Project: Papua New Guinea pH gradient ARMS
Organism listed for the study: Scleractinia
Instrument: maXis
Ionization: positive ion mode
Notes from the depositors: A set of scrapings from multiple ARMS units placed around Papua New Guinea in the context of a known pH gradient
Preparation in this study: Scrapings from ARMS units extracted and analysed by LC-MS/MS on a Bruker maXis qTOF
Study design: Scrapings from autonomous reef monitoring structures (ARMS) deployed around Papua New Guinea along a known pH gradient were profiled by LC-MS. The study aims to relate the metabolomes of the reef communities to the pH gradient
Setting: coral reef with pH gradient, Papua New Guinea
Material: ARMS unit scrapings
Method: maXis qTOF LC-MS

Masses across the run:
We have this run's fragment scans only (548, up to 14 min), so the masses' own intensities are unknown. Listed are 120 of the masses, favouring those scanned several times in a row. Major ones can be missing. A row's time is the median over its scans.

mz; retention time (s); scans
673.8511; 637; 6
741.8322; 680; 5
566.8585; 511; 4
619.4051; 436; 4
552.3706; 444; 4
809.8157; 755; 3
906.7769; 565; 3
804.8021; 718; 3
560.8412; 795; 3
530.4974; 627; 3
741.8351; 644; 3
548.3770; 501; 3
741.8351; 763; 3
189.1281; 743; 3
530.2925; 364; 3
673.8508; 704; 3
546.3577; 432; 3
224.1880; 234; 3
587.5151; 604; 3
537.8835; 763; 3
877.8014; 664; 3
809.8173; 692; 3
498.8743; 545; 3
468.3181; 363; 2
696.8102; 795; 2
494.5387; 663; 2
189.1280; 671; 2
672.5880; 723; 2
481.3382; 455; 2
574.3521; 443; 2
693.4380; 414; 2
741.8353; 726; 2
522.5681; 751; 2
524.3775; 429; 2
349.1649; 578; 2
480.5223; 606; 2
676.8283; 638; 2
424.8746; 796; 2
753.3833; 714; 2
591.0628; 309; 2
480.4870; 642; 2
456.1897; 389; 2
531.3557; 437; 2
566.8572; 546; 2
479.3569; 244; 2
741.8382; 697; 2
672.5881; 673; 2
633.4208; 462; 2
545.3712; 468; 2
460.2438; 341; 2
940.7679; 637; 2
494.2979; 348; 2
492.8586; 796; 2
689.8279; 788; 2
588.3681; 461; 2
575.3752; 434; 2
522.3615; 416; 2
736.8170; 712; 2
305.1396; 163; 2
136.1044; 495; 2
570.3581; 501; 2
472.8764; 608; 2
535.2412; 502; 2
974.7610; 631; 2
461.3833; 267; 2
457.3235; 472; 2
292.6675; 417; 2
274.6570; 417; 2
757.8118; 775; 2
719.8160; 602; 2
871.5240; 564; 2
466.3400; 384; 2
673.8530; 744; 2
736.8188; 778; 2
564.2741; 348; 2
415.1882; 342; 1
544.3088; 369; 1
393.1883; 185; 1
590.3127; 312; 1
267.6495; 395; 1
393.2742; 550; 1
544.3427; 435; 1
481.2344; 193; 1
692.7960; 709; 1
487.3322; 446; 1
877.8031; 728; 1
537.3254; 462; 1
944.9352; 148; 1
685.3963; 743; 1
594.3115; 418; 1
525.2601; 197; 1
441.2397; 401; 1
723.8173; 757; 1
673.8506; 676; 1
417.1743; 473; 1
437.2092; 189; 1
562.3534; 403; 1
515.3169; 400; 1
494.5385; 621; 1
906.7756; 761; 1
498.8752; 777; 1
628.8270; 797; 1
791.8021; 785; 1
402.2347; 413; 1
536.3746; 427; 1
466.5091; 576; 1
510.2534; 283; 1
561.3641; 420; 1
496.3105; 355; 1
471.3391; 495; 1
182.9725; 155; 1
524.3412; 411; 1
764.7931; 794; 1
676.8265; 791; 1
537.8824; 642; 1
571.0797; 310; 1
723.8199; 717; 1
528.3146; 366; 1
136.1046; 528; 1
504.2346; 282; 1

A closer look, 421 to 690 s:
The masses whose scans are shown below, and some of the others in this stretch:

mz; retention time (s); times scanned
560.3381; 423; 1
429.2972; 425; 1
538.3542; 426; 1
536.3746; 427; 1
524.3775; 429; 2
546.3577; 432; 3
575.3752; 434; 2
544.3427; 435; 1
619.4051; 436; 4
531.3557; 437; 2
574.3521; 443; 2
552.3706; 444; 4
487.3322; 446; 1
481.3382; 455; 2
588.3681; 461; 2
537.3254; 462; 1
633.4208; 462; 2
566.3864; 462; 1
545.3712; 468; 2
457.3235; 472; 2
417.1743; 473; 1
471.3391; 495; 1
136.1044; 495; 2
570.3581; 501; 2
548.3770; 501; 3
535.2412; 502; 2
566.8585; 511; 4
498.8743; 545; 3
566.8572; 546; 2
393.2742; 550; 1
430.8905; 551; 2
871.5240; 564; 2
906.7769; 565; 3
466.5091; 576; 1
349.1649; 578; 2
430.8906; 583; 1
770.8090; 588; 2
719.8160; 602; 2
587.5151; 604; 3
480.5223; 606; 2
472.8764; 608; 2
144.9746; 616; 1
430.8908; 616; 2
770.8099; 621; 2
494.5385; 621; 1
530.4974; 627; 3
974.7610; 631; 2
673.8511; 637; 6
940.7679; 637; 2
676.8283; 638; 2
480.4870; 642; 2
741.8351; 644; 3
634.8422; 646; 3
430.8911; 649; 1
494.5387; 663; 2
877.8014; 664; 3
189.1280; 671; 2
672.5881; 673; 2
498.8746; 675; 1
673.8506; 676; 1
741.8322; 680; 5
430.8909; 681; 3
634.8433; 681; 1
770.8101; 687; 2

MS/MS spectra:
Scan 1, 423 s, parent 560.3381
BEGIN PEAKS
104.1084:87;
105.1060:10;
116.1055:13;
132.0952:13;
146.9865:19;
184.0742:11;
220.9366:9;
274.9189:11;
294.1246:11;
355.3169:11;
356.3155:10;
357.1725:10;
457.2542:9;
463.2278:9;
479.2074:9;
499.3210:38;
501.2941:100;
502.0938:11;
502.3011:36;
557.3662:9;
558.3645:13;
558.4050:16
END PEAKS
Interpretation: Ion formula probably C26H52NNaO8P+. Another ion of the same compound would help confirm this. (p = 0.70).
Fragment ions: 356.3155 C21H42NO3+; 355.3169 C22H43O3+; 116.1055 C6H14NO+; 104.1084 C5H14NO+

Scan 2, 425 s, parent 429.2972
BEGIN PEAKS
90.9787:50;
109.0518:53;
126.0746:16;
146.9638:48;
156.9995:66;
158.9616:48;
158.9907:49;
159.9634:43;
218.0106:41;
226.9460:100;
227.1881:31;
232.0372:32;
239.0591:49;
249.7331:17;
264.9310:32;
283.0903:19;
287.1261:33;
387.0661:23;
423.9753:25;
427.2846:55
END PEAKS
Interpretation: Ion formula probably C27H41O4+. A better scan would help confirm this. Some main peaks are unassigned, so the spectrum may be mixed.

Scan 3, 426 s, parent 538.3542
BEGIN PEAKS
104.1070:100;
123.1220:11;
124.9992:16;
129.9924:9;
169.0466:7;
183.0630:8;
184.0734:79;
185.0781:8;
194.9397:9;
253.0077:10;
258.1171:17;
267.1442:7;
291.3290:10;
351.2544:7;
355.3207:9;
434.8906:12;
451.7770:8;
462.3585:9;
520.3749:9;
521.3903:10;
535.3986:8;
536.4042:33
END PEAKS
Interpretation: Tentatively the lipid LPC 18:1;O (C26H52NO8P, [M+H]+). (p = 0.58).
Fragment ions: 355.3207 C22H43O3+; 183.0630 C9H11O4+; 124.9992 C2H6O4P+; 104.1070 C5H14NO+

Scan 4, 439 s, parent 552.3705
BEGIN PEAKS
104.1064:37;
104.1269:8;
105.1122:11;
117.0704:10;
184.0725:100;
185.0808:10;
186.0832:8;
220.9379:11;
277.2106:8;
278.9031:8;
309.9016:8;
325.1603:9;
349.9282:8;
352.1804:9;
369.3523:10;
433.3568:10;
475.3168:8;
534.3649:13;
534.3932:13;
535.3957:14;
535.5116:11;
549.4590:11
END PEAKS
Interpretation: Ion formula probably C27H55NO8P+. (p = 0.58).
Fragment ions: 475.3168 C25H48O6P+ (loss of C2H7NO2); 185.0808 C9H13O4+; 184.0725 C5H15NO4P+; 117.0704 C9H9+; 104.1064 C5H14NO+

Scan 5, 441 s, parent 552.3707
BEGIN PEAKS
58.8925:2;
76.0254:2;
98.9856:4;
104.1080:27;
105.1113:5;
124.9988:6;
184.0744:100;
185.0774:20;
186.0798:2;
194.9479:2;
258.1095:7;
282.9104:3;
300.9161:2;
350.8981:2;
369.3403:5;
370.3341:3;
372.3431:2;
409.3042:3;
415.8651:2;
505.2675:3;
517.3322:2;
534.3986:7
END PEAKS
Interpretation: Ion formula probably C27H55NO8P+. (p = 0.58). Likely class: Glycerophospholipids.
Fragment ions: 124.9988 C2H6O4P+; 104.1080 C5H14NO+; 98.9856 H4O4P+

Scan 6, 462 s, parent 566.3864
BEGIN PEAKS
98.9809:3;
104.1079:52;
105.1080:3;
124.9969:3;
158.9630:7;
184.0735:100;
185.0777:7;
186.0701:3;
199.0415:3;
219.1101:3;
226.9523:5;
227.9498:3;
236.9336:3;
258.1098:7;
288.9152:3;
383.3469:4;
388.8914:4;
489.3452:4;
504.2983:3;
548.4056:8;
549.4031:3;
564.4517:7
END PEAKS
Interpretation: Ion formula probably C28H57NO8P+. (p = 0.59). Likely class: Glycerophospholipids.
Fragment ions: 104.1079 C5H14NO+

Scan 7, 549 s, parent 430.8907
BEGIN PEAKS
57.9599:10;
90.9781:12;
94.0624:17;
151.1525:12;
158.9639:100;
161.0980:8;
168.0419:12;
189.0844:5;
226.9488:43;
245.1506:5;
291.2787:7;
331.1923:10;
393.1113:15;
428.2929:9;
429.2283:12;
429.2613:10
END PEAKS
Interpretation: Reads as inorganic or metal-containing ion. A better scan would help confirm this. (p = 0.78)

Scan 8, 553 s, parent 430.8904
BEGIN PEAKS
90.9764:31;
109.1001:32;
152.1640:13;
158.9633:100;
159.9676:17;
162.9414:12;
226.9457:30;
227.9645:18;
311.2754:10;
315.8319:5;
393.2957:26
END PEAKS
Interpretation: Reads as inorganic or metal-containing ion. (p = 0.80)

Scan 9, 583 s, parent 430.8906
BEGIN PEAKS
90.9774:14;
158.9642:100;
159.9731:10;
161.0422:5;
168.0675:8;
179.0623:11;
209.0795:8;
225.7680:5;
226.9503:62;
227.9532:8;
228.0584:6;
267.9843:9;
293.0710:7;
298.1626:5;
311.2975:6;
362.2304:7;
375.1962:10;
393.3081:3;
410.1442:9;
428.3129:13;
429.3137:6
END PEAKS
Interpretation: Reads as inorganic or metal-containing ion. (p = 0.80)

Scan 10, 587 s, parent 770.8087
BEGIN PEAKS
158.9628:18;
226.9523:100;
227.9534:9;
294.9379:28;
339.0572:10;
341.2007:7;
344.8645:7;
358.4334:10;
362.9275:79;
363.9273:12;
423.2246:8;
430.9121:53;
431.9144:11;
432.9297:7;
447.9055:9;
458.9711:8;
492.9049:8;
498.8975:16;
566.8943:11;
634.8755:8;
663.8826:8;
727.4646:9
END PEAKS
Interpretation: Reads as salt cluster ion (C9H11O22PNa10K+). (p = 0.65)

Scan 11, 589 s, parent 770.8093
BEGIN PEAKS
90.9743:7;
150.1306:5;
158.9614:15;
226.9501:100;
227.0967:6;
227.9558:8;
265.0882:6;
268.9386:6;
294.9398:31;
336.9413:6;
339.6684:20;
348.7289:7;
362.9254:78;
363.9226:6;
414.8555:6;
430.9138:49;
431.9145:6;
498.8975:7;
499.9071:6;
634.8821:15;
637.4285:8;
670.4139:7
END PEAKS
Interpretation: Reads as salt cluster ion (C9H11O22PNa10K+). (p = 0.65)

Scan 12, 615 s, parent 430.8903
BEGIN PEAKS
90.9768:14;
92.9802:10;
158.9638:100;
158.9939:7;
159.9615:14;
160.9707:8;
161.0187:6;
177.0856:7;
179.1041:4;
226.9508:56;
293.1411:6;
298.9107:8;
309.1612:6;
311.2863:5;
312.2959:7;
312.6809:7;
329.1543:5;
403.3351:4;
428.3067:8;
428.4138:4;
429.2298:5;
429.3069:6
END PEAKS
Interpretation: Reads as inorganic or metal-containing ion. (p = 0.80)

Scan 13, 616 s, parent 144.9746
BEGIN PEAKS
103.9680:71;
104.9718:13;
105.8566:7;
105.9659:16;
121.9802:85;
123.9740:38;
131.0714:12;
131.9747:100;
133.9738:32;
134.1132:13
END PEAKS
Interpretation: Reads as inorganic or metal-containing ion. (p = 0.80)

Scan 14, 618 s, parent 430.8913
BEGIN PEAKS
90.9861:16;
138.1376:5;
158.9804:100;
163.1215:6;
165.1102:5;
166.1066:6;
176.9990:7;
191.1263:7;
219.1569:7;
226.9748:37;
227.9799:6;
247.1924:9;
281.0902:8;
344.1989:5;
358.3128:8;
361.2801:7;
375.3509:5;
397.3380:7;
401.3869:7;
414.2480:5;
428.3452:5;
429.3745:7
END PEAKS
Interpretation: Reads as inorganic or metal-containing ion. A better scan would help confirm this. (p = 0.78)

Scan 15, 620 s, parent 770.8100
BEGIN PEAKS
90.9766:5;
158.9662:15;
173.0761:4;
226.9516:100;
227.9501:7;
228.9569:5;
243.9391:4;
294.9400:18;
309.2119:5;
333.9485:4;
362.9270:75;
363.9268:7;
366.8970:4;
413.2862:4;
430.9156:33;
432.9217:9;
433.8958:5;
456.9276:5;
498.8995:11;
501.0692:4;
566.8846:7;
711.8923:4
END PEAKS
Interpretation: Reads as salt cluster ion (C9H11O22PNa10K+). (p = 0.65)

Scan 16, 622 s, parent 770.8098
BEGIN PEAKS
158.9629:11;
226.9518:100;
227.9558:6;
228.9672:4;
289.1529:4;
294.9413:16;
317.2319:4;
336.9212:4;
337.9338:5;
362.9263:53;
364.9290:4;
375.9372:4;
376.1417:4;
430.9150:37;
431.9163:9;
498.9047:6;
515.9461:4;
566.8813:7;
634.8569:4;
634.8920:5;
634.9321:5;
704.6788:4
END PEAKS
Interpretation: Reads as salt cluster ion (C9H11O22PNa10K+). (p = 0.65)

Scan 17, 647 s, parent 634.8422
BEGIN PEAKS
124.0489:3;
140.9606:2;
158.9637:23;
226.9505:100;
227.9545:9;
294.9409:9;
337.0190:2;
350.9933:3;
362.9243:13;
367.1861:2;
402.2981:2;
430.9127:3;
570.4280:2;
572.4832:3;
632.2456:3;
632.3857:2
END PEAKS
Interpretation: Reads as inorganic or metal-containing ion. (p = 0.80)

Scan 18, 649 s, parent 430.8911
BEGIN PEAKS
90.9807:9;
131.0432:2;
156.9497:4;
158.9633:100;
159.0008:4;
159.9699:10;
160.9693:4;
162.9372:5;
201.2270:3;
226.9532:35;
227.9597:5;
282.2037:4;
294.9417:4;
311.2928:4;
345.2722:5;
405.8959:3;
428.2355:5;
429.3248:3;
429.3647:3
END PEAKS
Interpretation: Reads as inorganic or metal-containing ion. (p = 0.80)

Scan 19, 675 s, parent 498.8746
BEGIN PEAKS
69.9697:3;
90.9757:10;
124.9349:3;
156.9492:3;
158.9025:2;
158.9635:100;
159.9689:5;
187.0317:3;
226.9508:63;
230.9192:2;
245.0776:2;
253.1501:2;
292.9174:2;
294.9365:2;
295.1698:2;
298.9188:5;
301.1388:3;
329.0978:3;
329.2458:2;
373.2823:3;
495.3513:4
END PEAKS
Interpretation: Reads as inorganic or metal-containing ion. (p = 0.80)

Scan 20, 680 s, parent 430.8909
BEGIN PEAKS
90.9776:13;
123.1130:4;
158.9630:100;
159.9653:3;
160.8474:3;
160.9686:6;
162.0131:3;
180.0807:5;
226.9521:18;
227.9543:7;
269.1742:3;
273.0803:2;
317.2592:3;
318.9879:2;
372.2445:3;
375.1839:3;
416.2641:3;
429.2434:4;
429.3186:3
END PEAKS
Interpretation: Reads as inorganic or metal-containing ion. (p = 0.80)

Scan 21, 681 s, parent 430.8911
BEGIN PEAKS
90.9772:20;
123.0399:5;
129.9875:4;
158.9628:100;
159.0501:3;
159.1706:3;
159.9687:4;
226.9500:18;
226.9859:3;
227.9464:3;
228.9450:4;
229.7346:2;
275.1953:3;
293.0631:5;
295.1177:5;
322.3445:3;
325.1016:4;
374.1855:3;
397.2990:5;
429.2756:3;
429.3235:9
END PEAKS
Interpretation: Reads as inorganic or metal-containing ion. (p = 0.80)

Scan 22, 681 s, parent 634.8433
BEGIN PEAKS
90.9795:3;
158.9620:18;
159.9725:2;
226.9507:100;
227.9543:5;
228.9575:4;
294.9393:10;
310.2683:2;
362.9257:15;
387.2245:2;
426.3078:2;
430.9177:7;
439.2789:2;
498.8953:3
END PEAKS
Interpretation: Reads as inorganic or metal-containing ion. (p = 0.80)

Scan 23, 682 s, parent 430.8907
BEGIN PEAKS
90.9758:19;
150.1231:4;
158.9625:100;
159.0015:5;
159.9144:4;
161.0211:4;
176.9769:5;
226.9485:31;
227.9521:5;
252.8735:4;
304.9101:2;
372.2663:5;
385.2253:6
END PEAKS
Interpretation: Reads as inorganic or metal-containing ion. (p = 0.80)

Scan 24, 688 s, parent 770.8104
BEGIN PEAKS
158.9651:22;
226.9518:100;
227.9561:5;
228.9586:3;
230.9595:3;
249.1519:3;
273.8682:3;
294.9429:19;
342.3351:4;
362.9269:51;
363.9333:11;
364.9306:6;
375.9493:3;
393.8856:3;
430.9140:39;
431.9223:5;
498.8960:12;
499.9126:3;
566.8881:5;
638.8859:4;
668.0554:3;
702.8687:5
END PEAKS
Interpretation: Reads as salt cluster ion (C9H11O22PNa10K+). (p = 0.65)

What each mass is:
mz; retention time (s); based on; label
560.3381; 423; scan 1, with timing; probably [M+Na]+ of the molecule that gives 538.3542 (tentatively LPC 18:1;O)
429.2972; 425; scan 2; tentatively C27H41O4+ (the spectrum may be mixed)
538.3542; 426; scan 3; tentatively LPC 18:1;O, C26H52NO8P [M+H]+
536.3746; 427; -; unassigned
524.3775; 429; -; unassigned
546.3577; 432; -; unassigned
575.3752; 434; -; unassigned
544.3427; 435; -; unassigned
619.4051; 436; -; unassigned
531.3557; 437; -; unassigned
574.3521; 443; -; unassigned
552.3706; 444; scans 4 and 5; tentatively C27H55NO8P+
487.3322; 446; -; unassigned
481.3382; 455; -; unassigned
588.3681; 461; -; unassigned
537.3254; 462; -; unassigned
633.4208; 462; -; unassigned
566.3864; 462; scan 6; tentatively C28H57NO8P+
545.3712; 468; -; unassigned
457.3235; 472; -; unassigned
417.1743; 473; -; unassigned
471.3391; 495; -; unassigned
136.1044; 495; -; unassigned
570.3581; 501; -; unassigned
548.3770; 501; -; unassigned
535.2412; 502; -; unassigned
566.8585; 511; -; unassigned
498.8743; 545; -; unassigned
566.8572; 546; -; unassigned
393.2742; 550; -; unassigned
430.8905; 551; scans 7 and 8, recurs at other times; probably an inorganic or metal-containing ion (perhaps background, or a peak's tail)
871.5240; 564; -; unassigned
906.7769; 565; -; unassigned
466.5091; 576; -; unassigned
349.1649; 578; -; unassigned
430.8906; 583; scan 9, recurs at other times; probably an inorganic or metal-containing ion (perhaps background, or a peak's tail)
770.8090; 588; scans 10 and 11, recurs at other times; probably a salt cluster ion (perhaps background, or a peak's tail)
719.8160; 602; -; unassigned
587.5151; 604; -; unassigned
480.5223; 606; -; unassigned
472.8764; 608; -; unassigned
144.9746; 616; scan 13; probably an inorganic or metal-containing ion
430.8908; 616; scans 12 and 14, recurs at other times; probably an inorganic or metal-containing ion (perhaps background, or a peak's tail)
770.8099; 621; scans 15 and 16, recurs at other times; probably a salt cluster ion (perhaps background, or a peak's tail)
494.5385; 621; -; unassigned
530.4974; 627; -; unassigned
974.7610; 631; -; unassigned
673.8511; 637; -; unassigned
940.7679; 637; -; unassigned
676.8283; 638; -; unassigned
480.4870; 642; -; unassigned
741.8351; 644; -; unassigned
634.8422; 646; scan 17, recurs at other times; probably an inorganic or metal-containing ion (perhaps background, or a peak's tail)
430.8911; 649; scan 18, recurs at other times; probably an inorganic or metal-containing ion (perhaps background, or a peak's tail)
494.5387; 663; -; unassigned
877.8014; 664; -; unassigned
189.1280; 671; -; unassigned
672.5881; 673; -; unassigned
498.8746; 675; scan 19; probably an inorganic or metal-containing ion
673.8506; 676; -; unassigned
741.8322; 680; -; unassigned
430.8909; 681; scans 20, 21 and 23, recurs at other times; probably an inorganic or metal-containing ion (perhaps background, or a peak's tail)
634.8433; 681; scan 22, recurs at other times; probably an inorganic or metal-containing ion (perhaps background, or a peak's tail)
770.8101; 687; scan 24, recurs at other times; probably a salt cluster ion (perhaps background, or a peak's tail)

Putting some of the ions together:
- At 426 s, 2 masses probably come from one molecule, tentatively LPC 18:1;O (C26H52NO8P): 538.3542 [M+H]+ and 560.3381 [M+Na]+.